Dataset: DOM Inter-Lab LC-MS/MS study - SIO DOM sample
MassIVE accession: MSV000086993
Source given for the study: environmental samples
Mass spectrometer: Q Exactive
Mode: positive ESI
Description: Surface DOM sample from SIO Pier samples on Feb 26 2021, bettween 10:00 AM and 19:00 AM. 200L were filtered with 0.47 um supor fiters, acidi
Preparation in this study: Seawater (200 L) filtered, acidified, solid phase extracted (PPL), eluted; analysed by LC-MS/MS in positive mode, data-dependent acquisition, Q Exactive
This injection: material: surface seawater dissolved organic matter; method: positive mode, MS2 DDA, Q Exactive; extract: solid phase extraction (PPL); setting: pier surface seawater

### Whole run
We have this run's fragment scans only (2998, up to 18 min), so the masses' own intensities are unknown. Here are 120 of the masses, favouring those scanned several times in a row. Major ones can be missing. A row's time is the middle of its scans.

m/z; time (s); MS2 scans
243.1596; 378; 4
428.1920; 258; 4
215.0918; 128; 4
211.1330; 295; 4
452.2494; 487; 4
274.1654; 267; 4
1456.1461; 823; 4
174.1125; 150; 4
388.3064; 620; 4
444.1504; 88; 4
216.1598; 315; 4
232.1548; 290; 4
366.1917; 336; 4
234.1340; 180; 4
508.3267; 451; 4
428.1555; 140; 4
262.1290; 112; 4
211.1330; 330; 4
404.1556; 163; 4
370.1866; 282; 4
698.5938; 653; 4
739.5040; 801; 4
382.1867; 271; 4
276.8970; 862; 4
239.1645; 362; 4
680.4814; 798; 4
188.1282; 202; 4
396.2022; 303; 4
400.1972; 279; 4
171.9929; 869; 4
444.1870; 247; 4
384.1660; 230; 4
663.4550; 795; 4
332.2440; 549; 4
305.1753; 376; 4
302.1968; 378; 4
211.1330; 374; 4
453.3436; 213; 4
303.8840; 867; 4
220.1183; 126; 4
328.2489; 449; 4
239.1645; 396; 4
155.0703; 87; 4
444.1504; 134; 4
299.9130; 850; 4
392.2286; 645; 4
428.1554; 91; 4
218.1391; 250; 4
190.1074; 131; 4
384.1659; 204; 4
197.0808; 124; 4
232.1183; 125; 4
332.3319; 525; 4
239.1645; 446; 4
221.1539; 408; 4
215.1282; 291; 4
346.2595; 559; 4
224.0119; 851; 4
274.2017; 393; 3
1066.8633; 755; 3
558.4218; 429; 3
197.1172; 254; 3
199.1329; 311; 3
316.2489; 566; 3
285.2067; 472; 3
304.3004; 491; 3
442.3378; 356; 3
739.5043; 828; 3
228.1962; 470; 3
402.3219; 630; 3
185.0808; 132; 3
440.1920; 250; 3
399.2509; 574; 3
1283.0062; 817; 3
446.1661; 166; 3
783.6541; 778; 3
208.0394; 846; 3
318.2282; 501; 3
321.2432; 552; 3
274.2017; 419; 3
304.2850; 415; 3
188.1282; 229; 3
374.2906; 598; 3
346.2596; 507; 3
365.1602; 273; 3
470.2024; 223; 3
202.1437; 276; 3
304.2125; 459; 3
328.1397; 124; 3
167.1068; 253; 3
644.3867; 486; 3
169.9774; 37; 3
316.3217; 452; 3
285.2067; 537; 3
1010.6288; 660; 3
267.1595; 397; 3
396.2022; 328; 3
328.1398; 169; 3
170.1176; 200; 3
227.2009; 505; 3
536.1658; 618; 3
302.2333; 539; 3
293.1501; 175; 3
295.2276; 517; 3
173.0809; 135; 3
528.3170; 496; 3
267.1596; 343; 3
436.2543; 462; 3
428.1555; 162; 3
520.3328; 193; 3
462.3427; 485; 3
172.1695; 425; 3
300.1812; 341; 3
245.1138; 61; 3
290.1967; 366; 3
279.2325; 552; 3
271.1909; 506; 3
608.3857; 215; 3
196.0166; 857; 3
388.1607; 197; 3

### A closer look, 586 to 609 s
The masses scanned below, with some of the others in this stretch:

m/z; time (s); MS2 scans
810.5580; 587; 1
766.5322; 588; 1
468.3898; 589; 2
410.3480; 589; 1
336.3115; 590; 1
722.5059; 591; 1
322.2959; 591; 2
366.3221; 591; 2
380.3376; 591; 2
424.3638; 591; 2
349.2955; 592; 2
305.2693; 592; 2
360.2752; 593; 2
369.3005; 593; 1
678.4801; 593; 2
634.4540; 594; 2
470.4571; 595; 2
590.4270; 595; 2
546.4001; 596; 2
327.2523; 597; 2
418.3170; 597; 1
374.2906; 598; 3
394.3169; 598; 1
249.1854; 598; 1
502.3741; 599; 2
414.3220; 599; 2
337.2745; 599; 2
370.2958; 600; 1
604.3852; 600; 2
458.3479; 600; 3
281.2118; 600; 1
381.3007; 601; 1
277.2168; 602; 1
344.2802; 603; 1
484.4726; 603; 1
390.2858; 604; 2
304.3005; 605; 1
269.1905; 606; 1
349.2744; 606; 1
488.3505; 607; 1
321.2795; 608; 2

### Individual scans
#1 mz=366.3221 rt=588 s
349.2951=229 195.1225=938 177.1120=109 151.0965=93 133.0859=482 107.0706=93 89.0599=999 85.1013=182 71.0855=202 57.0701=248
Likely formula C19H40O5 ([M+NH4]+, ion C19H44NO5+). Class: Organooxygen compounds.
Ranked candidates for C19H40O5 [M+NH4]+: 2-[2-[2-(2-undecoxyethoxy)ethoxy]ethoxy]ethanol, CCCCCCCCCCCOCCOCCOCCOCCO: 49% | not listed: 51%
Peak formulas, by exact mass: 57.0701: C4H9+ | 71.0855: C5H11+ | 85.1013: C6H13+ | 107.0706: C4H11O3+ | 151.0965: C6H15O4+ | 195.1225: C8H19O5+ (C11H25N lost) | 349.2951: C19H41O5+ (NH3 lost)

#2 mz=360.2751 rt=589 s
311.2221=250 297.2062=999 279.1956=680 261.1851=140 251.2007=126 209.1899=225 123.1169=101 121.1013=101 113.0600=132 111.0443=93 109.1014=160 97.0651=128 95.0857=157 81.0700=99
Likely formula C19H34O5 ([M+NH4]+, ion C19H38NO5+).
Peak formulas, by exact mass: 81.0700: C6H9+ | 95.0857: C7H11+ | 97.0651: C6H9O+ | 109.1014: C8H13+ | 111.0443: C6H7O2+ | 113.0600: C6H9O2+ | 123.1169: C9H15+ | 209.1899: C14H25O+ (C5H13NO4 lost) | 251.2007: C16H27O2+ | 261.1851: C17H25O2+ | 279.1956: C17H27O3+ | 297.2062: C17H29O4+ | 311.2221: C18H31O4+

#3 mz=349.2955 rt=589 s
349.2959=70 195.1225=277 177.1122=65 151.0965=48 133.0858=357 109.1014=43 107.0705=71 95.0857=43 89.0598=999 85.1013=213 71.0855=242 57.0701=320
Comes out with scan 1, and the two masses fit one molecule, C19H40O5, as [M+NH4]+ there and [M+H]+ here. The ion is then C19H41O5+.
Peak formulas, by exact mass: 57.0701: C4H9+ | 71.0855: C5H11+ | 85.1013: C6H13+ | 95.0857: C7H11+ | 107.0705: C4H11O3+ | 109.1014: C8H13+ | 151.0965: C6H15O4+ (C13H26O lost) | 195.1225: C8H19O5+ (C11H22 lost) | 349.2959: C19H41O5+ precursor

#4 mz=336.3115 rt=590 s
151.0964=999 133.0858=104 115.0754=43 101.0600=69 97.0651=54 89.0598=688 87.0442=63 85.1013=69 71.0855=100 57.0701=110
[M+NH4]+ of C18H38O4: Triethylene Glycol Monododecyl Ether, CCCCCCCCCCCCOCCOCCOCCO, or an isomer much like it. Class: Organooxygen compounds.
Ranked candidates for C18H38O4 [M+NH4]+: Triethylene Glycol Monododecyl Ether, CCCCCCCCCCCCOCCOCCOCCO: 38% | 2-[2-(2-dodecan-2-yloxyethoxy)ethoxy]ethanol, CCCCCCCCCCC(C)OCCOCCOCCO: 5% | 2-[2-(2-dodecan-3-yloxyethoxy)ethoxy]ethanol, CCCCCCCCCC(CC)OCCOCCOCCO: 4% | not listed: 53%
Peak formulas, by exact mass: 57.0701: C4H9+ | 71.0855: C5H11+ | 85.1013: C6H13+ | 87.0442: C4H7O2+ | 97.0651: C6H9O+ | 101.0600: C5H9O2+ | 115.0754: C6H11O2+ | 151.0964: C6H15O4+ (C12H27N lost)

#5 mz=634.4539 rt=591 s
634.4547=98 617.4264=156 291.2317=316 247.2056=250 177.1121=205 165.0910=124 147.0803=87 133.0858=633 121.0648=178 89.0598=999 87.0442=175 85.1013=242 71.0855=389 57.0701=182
Nonoxynol-9, C33H60O10, [M+NH4]+, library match (level 2). SMILES CCCCCCCCCc1ccc(OCCOCCOCCOCCOCCOCCOCCOCCOCCO)cc1 A positional isomer or stereoisomer could give the same spectrum. (Phenol ethers).
Peak formulas, by exact mass: 57.0701: C4H9+ (piece *CCCC) | 71.0855: C5H11+ (piece *CCCCC) | 85.1013: C6H13+ (piece *CCCCCC) | 87.0442: C4H7O2+ | 89.0598: C4H9O2+ (piece *CCOCCO) | 121.0648: C8H9O+ | 133.0858: C6H13O3+ (piece *CCOCCOCCO) | 147.0803: C10H11O+ | 165.0910: C10H13O2+ | 177.1121: C8H17O4+ (piece *CCOCCOCCOCCO) | 247.2056: C17H27O+ (piece *CCOc1ccc(CCCCCCCCC)cc1) | 291.2317: C19H31O2+ (piece *CCOCCOc1ccc(CCCCCCCCC)cc1) | 617.4264: C33H61O10+ (NH3 lost) | 634.4547: C33H64NO10+ precursor

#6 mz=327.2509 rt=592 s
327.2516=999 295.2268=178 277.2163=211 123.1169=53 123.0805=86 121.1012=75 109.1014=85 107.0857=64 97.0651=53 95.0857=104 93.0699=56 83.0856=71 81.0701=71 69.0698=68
Likely formula C19H34O4 ([M+H]+, ion C19H35O4+).
Peak formulas, by exact mass: 69.0698: C5H9+ | 81.0701: C6H9+ | 83.0856: C6H11+ | 93.0699: C7H9+ | 95.0857: C7H11+ | 97.0651: C6H9O+ | 107.0857: C8H11+ | 109.1014: C8H13+ | 123.1169: C9H15+ | 277.2163: C18H29O2+ | 295.2268: C18H31O3+ (CH4O lost) | 327.2516: C19H35O4+ precursor

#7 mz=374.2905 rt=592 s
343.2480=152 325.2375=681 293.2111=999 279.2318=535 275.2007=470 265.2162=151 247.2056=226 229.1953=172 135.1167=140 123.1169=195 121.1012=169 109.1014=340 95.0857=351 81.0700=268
Likely formula C20H36O5 ([M+NH4]+, ion C20H40NO5+).
Peak formulas, by exact mass: 81.0700: C6H9+ | 95.0857: C7H11+ | 109.1014: C8H13+ | 123.1169: C9H15+ | 135.1167: C10H15+ | 229.1953: C17H25+ | 247.2056: C17H27O+ | 265.2162: C17H29O2+ | 275.2007: C18H27O2+ | 279.2318: C18H31O2+ | 293.2111: C18H29O3+ | 325.2375: C19H33O4+ | 343.2480: C19H35O5+ (CH5N lost)

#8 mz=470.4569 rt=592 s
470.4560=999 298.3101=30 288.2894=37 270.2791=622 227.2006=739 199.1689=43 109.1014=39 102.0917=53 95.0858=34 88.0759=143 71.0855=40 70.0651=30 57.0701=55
Ion formula C29H60NO3+; adduct and structure open.
Peak formulas, by exact mass: 57.0701: C4H9+ | 71.0855: C5H11+ | 95.0858: C7H11+ | 109.1014: C8H13+ | 199.1689: C12H23O2+ | 227.2006: C14H27O2+ | 270.2791: C17H36NO+ | 288.2894: C17H38NO2+ (C12H22O lost) | 298.3101: C19H40NO+ (C10H20O2 lost) | 470.4560: C29H60NO3+ precursor

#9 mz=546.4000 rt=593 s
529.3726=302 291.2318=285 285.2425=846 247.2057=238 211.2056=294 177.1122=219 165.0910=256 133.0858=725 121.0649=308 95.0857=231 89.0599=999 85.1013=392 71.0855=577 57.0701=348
[M+NH4]+ of C29H52O8; best candidate, uncertain: CCCCCCCCCc1ccc(OCCOCCOCCOCCOCCOCCOCCO)cc1.
Ranked candidates for C29H52O8 [M+NH4]+: CCCCCCCCCc1ccc(OCCOCCOCCOCCOCCOCCOCCO)cc1: 58% | CCCCCCC(C)(C)c1ccc(OCCOCCOCCOCCOCCOCCOCCO)cc1: 9% | CCCCCCCCCc1ccccc1OCCOCCOCCOCCOCCOCCOCCO: 8% | CCC(C)CCC(CC)c1ccc(OCCOCCOCCOCCOCCOCCOCCO)cc1: 3% | not listed: 22%
Peak formulas, by exact mass: 57.0701: C4H9+ | 71.0855: C5H11+ | 85.1013: C6H13+ | 95.0857: C7H11+ | 121.0649: C8H9O+ | 165.0910: C10H13O2+ | 211.2056: C14H27O+ | 247.2057: C17H27O+ | 285.2425: C17H33O3+ | 291.2318: C19H31O2+ | 529.3726: C29H53O8+ (NH3 lost)

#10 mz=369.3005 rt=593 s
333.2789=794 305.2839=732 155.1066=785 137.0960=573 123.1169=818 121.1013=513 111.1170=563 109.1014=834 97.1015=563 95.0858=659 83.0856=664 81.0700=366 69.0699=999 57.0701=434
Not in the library, but it fragments like FA 18:2 offset by +88.0524 = +C4H8O2. So [M+H]+ of C22H40O4. The scaffold is a hypothesis.
Peak formulas, by exact mass: 57.0701: C4H9+ | 69.0699: C5H9+ | 81.0700: C6H9+ | 83.0856: C6H11+ | 95.0858: C7H11+ | 97.1015: C7H13+ | 109.1014: C8H13+ | 111.1170: C8H15+ | 123.1169: C9H15+ | 137.0960: C9H13O+ | 155.1066: C9H15O2+ | 333.2789: C22H37O2+ (2 H2O lost)

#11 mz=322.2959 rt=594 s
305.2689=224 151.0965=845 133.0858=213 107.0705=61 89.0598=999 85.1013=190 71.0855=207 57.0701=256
[M+NH4]+ of C17H36O4; probably 2-[2-(2-undecoxyethoxy)ethoxy]ethanol, CCCCCCCCCCCOCCOCCOCCO or a near isomer. Class: Organooxygen compounds.
Peak formulas, by exact mass: 57.0701: C4H9+ | 71.0855: C5H11+ | 85.1013: C6H13+ | 107.0705: C4H11O3+ | 151.0965: C6H15O4+ (C11H25N lost) | 305.2689: C17H37O4+ (NH3 lost)

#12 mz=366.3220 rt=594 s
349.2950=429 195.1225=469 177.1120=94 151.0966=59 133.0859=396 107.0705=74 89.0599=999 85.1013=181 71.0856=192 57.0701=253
Likely formula C19H40O5 ([M+NH4]+, ion C19H44NO5+). Class: Organooxygen compounds.
Ranked candidates for C19H40O5 [M+NH4]+: 2-[2-[2-(2-undecoxyethoxy)ethoxy]ethoxy]ethanol, CCCCCCCCCCCOCCOCCOCCOCCO: 50% | 2-[2-[2-[2-(9-methyldecoxy)ethoxy]ethoxy]ethoxy]ethanol, CC(C)CCCCCCCCOCCOCCOCCOCCO: 4% | not listed: 46%
Peak formulas, by exact mass: 57.0701: C4H9+ | 71.0856: C5H11+ | 85.1013: C6H13+ | 107.0705: C4H11O3+ | 151.0966: C6H15O4+ | 195.1225: C8H19O5+ (C11H25N lost) | 349.2950: C19H41O5+ (NH3 lost)

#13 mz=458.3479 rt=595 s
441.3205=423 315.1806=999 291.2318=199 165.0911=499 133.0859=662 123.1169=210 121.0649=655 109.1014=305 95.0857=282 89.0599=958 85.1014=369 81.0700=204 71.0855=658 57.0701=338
Likely formula C25H44O6 ([M+NH4]+, ion C25H48NO6+).
Ranked candidates for C25H44O6 [M+NH4]+: CCCCCCC(C)(C)c1ccc(OCCOCCOCCOCCOCCO)cc1: 15% | CCCCCCCCCc1ccc(OCCOCCOCCOCCOCCO)cc1: 12% | not listed: 73%
Peak formulas, by exact mass: 57.0701: C4H9+ | 71.0855: C5H11+ | 81.0700: C6H9+ | 85.1014: C6H13+ | 95.0857: C7H11+ | 109.1014: C8H13+ | 121.0649: C8H9O+ | 123.1169: C9H15+ | 165.0911: C10H13O2+ | 315.1806: C16H27O6+ (C9H21N lost) | 441.3205: C25H45O6+ (NH3 lost)

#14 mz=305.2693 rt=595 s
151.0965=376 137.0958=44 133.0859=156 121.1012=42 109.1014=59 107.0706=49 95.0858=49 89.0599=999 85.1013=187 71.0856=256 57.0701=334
Comes out with scan 11, and together they fit one molecule, C17H36O4, as [M+NH4]+ there and [M+H]+ here. So this ion is probably C17H37O4+.
Peak formulas, by exact mass: 57.0701: C4H9+ | 71.0856: C5H11+ | 85.1013: C6H13+ | 95.0858: C7H11+ | 107.0706: C4H11O3+ (C13H26O lost) | 109.1014: C8H13+ | 137.0958: C9H13O+ | 151.0965: C6H15O4+ (C11H22 lost)

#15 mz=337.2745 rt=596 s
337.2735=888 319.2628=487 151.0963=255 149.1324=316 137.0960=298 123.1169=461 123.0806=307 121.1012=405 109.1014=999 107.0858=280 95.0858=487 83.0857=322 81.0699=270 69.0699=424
Ion formula C21H37O3+; adduct and structure open.
Peak formulas, by exact mass: 69.0699: C5H9+ | 81.0699: C6H9+ | 83.0857: C6H11+ | 95.0858: C7H11+ | 107.0858: C8H11+ | 109.1014: C8H13+ | 123.1169: C9H15+ | 137.0960: C9H13O+ | 149.1324: C11H17+ (C10H20O3 lost) | 319.2628: C21H35O2+ (H2O lost) | 337.2735: C21H37O3+ precursor

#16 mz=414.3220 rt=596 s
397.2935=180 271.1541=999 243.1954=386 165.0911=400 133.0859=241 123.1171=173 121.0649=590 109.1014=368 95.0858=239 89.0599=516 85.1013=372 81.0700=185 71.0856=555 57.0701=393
Ion formula C23H44NO5+; adduct and structure open. This scan alone may not settle the call.
Peak formulas, by exact mass: 57.0701: C4H9+ | 71.0856: C5H11+ | 81.0700: C6H9+ | 85.1013: C6H13+ | 95.0858: C7H11+ | 109.1014: C8H13+ | 121.0649: C8H9O+ | 123.1171: C9H15+ | 165.0911: C10H13O2+ | 243.1954: C14H27O3+ (C9H17NO2 lost) | 271.1541: C14H23O5+ (C9H21N lost) | 397.2935: C23H41O5+ (NH3 lost)

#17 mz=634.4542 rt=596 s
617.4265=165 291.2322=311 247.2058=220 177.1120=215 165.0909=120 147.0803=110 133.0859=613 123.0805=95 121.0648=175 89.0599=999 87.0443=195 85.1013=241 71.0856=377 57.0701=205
Nonoxynol-9, C33H60O10, [M+NH4]+, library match (level 2). SMILES C(O)COCCOCCOCCOCCOCCOCCOCCOCCOc1ccc(CCCCCCCCC)cc1 A positional isomer or stereoisomer could give the same spectrum. Compound class: Phenol ethers.
Peak formulas, by exact mass: 57.0701: C4H9+ (piece *CCCC) | 71.0856: C5H11+ (piece *CCCCC) | 85.1013: C6H13+ (piece *CCCCCC) | 87.0443: C4H7O2+ | 89.0599: C4H9O2+ (piece *CCOCCO) | 121.0648: C8H9O+ | 133.0859: C6H13O3+ (piece *CCOCCOCCO) | 147.0803: C10H11O+ | 165.0909: C10H13O2+ | 177.1120: C8H17O4+ (piece *CCOCCOCCOCCO) | 247.2058: C17H27O+ (piece *CCOc1ccc(CCCCCCCCC)cc1) | 291.2322: C19H31O2+ (piece *CCOCCOc1ccc(CCCCCCCCC)cc1) | 617.4265: C33H61O10+ (NH3 lost)

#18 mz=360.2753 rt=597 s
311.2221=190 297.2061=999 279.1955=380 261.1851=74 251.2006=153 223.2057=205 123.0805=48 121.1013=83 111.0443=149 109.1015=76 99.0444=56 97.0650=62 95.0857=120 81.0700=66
Likely formula C19H34O5 ([M+NH4]+, ion C19H38NO5+).
Peak formulas, by exact mass: 81.0700: C6H9+ | 95.0857: C7H11+ | 97.0650: C6H9O+ | 99.0444: C5H7O2+ | 109.1015: C8H13+ | 111.0443: C6H7O2+ | 223.2057: C15H27O+ (C4H11NO4 lost) | 251.2006: C16H27O2+ | 261.1851: C17H25O2+ | 279.1955: C17H27O3+ | 297.2061: C17H29O4+ | 311.2221: C18H31O4+

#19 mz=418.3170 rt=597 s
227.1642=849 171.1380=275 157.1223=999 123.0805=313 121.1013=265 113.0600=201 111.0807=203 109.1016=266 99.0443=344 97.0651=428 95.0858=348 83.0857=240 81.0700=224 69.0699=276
Likely formula C22H40O6 ([M+NH4]+, ion C22H44NO6+).
Peak formulas, by exact mass: 69.0699: C5H9+ | 81.0700: C6H9+ | 83.0857: C6H11+ | 95.0858: C7H11+ | 97.0651: C6H9O+ | 99.0443: C5H7O2+ | 109.1016: C8H13+ | 111.0807: C7H11O+ | 113.0600: C6H9O2+ | 157.1223: C9H17O2+ | 171.1380: C10H19O2+ | 227.1642: C13H23O3+ (C9H21NO3 lost)

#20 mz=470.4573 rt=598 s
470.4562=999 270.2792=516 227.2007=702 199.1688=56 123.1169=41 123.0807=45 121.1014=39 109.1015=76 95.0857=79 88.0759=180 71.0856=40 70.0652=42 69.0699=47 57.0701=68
Ion formula C29H60NO3+; adduct and structure open.
Peak formulas, by exact mass: 57.0701: C4H9+ | 69.0699: C5H9+ | 71.0856: C5H11+ | 95.0857: C7H11+ | 109.1015: C8H13+ | 123.1169: C9H15+ | 199.1688: C12H23O2+ | 227.2007: C14H27O2+ | 270.2792: C17H36NO+ | 470.4562: C29H60NO3+ precursor

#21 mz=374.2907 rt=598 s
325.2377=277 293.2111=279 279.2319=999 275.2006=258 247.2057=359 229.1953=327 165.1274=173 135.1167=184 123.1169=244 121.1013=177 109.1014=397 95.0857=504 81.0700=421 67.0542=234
Likely formula C20H36O5 ([M+NH4]+, ion C20H40NO5+).
Peak formulas, by exact mass: 67.0542: C5H7+ | 81.0700: C6H9+ | 95.0857: C7H11+ | 109.1014: C8H13+ | 123.1169: C9H15+ | 135.1167: C10H15+ | 165.1274: C11H17O+ | 229.1953: C17H25+ | 247.2057: C17H27O+ | 275.2006: C18H27O2+ | 279.2319: C18H31O2+ | 293.2111: C18H29O3+ | 325.2377: C19H33O4+

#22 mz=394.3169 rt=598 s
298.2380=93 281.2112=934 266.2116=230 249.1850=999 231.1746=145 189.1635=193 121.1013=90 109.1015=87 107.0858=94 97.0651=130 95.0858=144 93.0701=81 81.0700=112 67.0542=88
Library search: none. Formula candidates: C20H44NO6+, score 0.14. Low-mass fragments fit 109.1015 C8H13+, 107.0858 C8H11+, 97.0651 C6H9O+, 95.0858 C7H11+, 93.0701 C7H9+, 81.0700 C6H9+, 67.0542 C5H7+.

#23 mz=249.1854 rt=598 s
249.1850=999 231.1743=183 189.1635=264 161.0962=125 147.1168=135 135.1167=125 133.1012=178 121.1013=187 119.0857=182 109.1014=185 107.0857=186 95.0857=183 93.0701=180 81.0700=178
Ion formula C16H25O2+; adduct and structure open.
Peak formulas, by exact mass: 81.0700: C6H9+ (C10H16O2 lost) | 93.0701: C7H9+ (C9H16O2 lost) | 95.0857: C7H11+ (C9H14O2 lost) | 107.0857: C8H11+ (C8H14O2 lost) | 109.1014: C8H13+ (C8H12O2 lost) | 119.0857: C9H11+ (C7H14O2 lost) | 133.1012: C10H13+ (C6H12O2 lost) | 135.1167: C10H15+ (C6H10O2 lost) | 147.1168: C11H15+ (C5H10O2 lost) | 161.0962: C11H13O+ (C5H12O lost) | 189.1635: C14H21+ (C2H4O2 lost) | 231.1743: C16H23O+ (H2O lost) | 249.1850: C16H25O2+ precursor

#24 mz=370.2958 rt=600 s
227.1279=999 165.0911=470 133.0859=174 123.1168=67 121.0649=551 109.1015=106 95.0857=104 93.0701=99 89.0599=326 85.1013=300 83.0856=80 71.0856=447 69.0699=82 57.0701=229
Likely formula C21H36O4 ([M+NH4]+, ion C21H40NO4+). Class: Phenol ethers.
Peak formulas, by exact mass: 57.0701: C4H9+ | 69.0699: C5H9+ | 71.0856: C5H11+ | 83.0856: C6H11+ | 85.1013: C6H13+ | 93.0701: C7H9+ | 95.0857: C7H11+ | 109.1015: C8H13+ | 121.0649: C8H9O+ | 123.1168: C9H15+ | 165.0911: C10H13O2+ | 227.1279: C12H19O4+ (C9H21N lost)

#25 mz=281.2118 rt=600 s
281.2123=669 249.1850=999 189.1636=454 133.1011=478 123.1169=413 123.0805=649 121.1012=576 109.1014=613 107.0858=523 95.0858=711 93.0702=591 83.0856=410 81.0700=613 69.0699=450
Ion formula C17H29O3+; adduct and structure open. Class: Fatty Acyls.
Peak formulas, by exact mass: 69.0699: C5H9+ | 81.0700: C6H9+ | 83.0856: C6H11+ (C11H18O3 lost) | 93.0702: C7H9+ (C10H20O3 lost) | 95.0858: C7H11+ (C10H18O3 lost) | 107.0858: C8H11+ (C9H18O3 lost) | 109.1014: C8H13+ (C9H16O3 lost) | 123.1169: C9H15+ (C8H14O3 lost) | 133.1011: C10H13+ (C7H16O3 lost) | 189.1636: C14H21+ (C3H8O3 lost) | 249.1850: C16H25O2+ (CH4O lost) | 281.2123: C17H29O3+ precursor

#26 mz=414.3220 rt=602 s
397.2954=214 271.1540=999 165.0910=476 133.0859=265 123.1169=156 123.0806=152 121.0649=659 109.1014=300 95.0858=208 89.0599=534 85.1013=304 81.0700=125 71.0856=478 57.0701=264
Likely formula C23H40O5 ([M+NH4]+, ion C23H44NO5+).
Peak formulas, by exact mass: 57.0701: C4H9+ | 71.0856: C5H11+ | 81.0700: C6H9+ | 85.1013: C6H13+ | 95.0858: C7H11+ | 109.1014: C8H13+ | 121.0649: C8H9O+ | 123.1169: C9H15+ | 165.0910: C10H13O2+ | 271.1540: C14H23O5+ (C9H21N lost) | 397.2954: C23H41O5+ (NH3 lost)

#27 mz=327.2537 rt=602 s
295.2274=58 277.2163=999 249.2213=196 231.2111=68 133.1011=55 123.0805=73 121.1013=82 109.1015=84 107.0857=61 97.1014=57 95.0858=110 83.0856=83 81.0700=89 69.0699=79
Likely formula C19H34O4 ([M+H]+, ion C19H35O4+).
Peak formulas, by exact mass: 69.0699: C5H9+ | 81.0700: C6H9+ | 83.0856: C6H11+ | 95.0858: C7H11+ | 97.1014: C7H13+ | 107.0857: C8H11+ | 109.1015: C8H13+ | 133.1011: C10H13+ | 231.2111: C17H27+ | 249.2213: C17H29O+ (C2H6O3 lost) | 277.2163: C18H29O2+ | 295.2274: C18H31O3+ (CH4O lost)

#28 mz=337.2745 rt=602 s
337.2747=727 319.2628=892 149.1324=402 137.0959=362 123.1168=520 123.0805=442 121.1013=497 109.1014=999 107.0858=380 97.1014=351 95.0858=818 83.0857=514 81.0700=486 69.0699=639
Ion formula C21H37O3+; adduct and structure open.
Peak formulas, by exact mass: 69.0699: C5H9+ | 81.0700: C6H9+ | 83.0857: C6H11+ | 95.0858: C7H11+ | 97.1014: C7H13+ | 107.0858: C8H11+ | 109.1014: C8H13+ | 123.1168: C9H15+ | 137.0959: C9H13O+ | 149.1324: C11H17+ (C10H20O3 lost) | 319.2628: C21H35O2+ (H2O lost) | 337.2747: C21H37O3+ precursor

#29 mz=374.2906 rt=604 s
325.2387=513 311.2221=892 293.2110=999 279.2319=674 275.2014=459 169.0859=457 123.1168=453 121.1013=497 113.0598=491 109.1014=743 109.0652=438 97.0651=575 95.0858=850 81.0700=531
Likely formula C20H36O5 ([M+NH4]+, ion C20H40NO5+).
Peak formulas, by exact mass: 81.0700: C6H9+ | 95.0858: C7H11+ | 97.0651: C6H9O+ | 109.0652: C7H9O+ | 109.1014: C8H13+ | 113.0598: C6H9O2+ | 123.1168: C9H15+ | 169.0859: C9H13O3+ | 275.2014: C18H27O2+ | 279.2319: C18H31O2+ | 293.2110: C18H29O3+ | 311.2221: C18H31O4+ | 325.2387: C19H33O4+

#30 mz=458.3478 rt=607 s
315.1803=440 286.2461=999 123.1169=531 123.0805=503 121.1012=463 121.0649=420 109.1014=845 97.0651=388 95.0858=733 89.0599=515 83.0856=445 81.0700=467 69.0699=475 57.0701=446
Likely formula C25H44O6 ([M+NH4]+, ion C25H48NO6+).
Peak formulas, by exact mass: 57.0701: C4H9+ | 69.0699: C5H9+ | 81.0700: C6H9+ | 83.0856: C6H11+ | 95.0858: C7H11+ | 97.0651: C6H9O+ | 109.1014: C8H13+ | 121.0649: C8H9O+ | 123.1169: C9H15+ | 315.1803: C16H27O6+ (C9H21N lost)

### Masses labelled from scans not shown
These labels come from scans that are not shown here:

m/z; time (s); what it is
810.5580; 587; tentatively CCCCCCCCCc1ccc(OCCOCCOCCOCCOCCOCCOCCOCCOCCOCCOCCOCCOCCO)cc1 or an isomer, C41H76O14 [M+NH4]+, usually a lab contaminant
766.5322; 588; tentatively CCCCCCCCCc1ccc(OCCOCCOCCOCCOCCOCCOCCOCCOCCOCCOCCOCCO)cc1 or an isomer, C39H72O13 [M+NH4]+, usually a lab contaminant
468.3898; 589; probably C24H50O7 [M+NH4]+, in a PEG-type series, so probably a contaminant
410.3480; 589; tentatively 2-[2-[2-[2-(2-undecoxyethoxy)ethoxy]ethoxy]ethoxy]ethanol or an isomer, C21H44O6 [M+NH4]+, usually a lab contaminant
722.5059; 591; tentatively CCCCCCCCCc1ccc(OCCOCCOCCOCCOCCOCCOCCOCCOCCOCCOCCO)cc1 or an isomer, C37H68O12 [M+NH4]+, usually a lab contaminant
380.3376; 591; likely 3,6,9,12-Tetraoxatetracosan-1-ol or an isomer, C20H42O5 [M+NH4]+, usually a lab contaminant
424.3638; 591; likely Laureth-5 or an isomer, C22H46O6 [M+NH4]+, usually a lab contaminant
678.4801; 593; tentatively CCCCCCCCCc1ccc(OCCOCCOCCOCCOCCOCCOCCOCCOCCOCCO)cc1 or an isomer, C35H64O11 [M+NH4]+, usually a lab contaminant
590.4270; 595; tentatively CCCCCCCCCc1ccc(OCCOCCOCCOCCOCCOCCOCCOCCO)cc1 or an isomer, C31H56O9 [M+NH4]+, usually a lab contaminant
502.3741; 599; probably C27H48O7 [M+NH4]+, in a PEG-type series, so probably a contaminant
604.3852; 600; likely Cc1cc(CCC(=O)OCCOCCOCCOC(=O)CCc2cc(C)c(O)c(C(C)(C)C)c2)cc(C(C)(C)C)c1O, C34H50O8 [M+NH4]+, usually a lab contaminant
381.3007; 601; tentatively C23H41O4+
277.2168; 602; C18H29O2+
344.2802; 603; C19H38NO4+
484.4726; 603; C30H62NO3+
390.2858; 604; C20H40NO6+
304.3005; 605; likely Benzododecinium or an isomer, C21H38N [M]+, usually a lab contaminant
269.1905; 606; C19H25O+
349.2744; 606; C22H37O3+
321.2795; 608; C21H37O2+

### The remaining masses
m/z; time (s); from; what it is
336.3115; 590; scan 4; Triethylene Glycol Monododecyl Ether or an isomer, C18H38O4 [M+NH4]+, usually a lab contaminant
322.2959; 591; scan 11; likely 2-[2-(2-undecoxyethoxy)ethoxy]ethanol or an isomer, C17H36O4 [M+NH4]+, usually a lab contaminant
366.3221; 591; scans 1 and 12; probably C19H40O5 [M+NH4]+
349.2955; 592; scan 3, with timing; probably [M+H]+ of the molecule that gives 366.3221 (C19H40O5)
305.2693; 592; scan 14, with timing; probably [M+H]+ of the molecule that gives 322.2959 (likely 2-[2-(2-undecoxyethoxy)ethoxy]ethanol or an isomer), usually a lab contaminant
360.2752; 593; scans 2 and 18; probably C19H34O5 [M+NH4]+
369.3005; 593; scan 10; probably C22H40O4 [M+H]+
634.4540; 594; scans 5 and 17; putatively Nonoxynol-9, C33H60O10 [M+NH4]+, usually a lab contaminant
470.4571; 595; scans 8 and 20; C29H60NO3+
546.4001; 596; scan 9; tentatively CCCCCCCCCc1ccc(OCCOCCOCCOCCOCCOCCOCCO)cc1, C29H52O8 [M+NH4]+, usually a lab contaminant
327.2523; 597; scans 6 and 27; probably C19H34O4 [M+H]+
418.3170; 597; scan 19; probably C22H40O6 [M+NH4]+
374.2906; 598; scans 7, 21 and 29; probably C20H36O5 [M+NH4]+
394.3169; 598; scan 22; not assigned
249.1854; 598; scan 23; C16H25O2+
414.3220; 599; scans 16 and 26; probably C23H40O5 [M+NH4]+, in a PEG-type series, so probably a contaminant
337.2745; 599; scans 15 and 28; C21H37O3+
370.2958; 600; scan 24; probably C21H36O4 [M+NH4]+, in a PEG-type series, so probably a contaminant
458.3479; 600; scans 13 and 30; probably C25H44O6 [M+NH4]+, in a PEG-type series, so probably a contaminant
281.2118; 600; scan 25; C17H29O3+
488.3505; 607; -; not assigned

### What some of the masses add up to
- At 591 s, 2 masses probably come from one molecule, likely 2-[2-(2-undecoxyethoxy)ethoxy]ethanol or an isomer (C17H36O4), usually a lab contaminant: 322.2959 [M+NH4]+ and 305.2693 [M+H]+.
- At 591 s, 2 masses probably come from one molecule, C19H40O5: 366.3221 [M+NH4]+ and 349.2955 [M+H]+.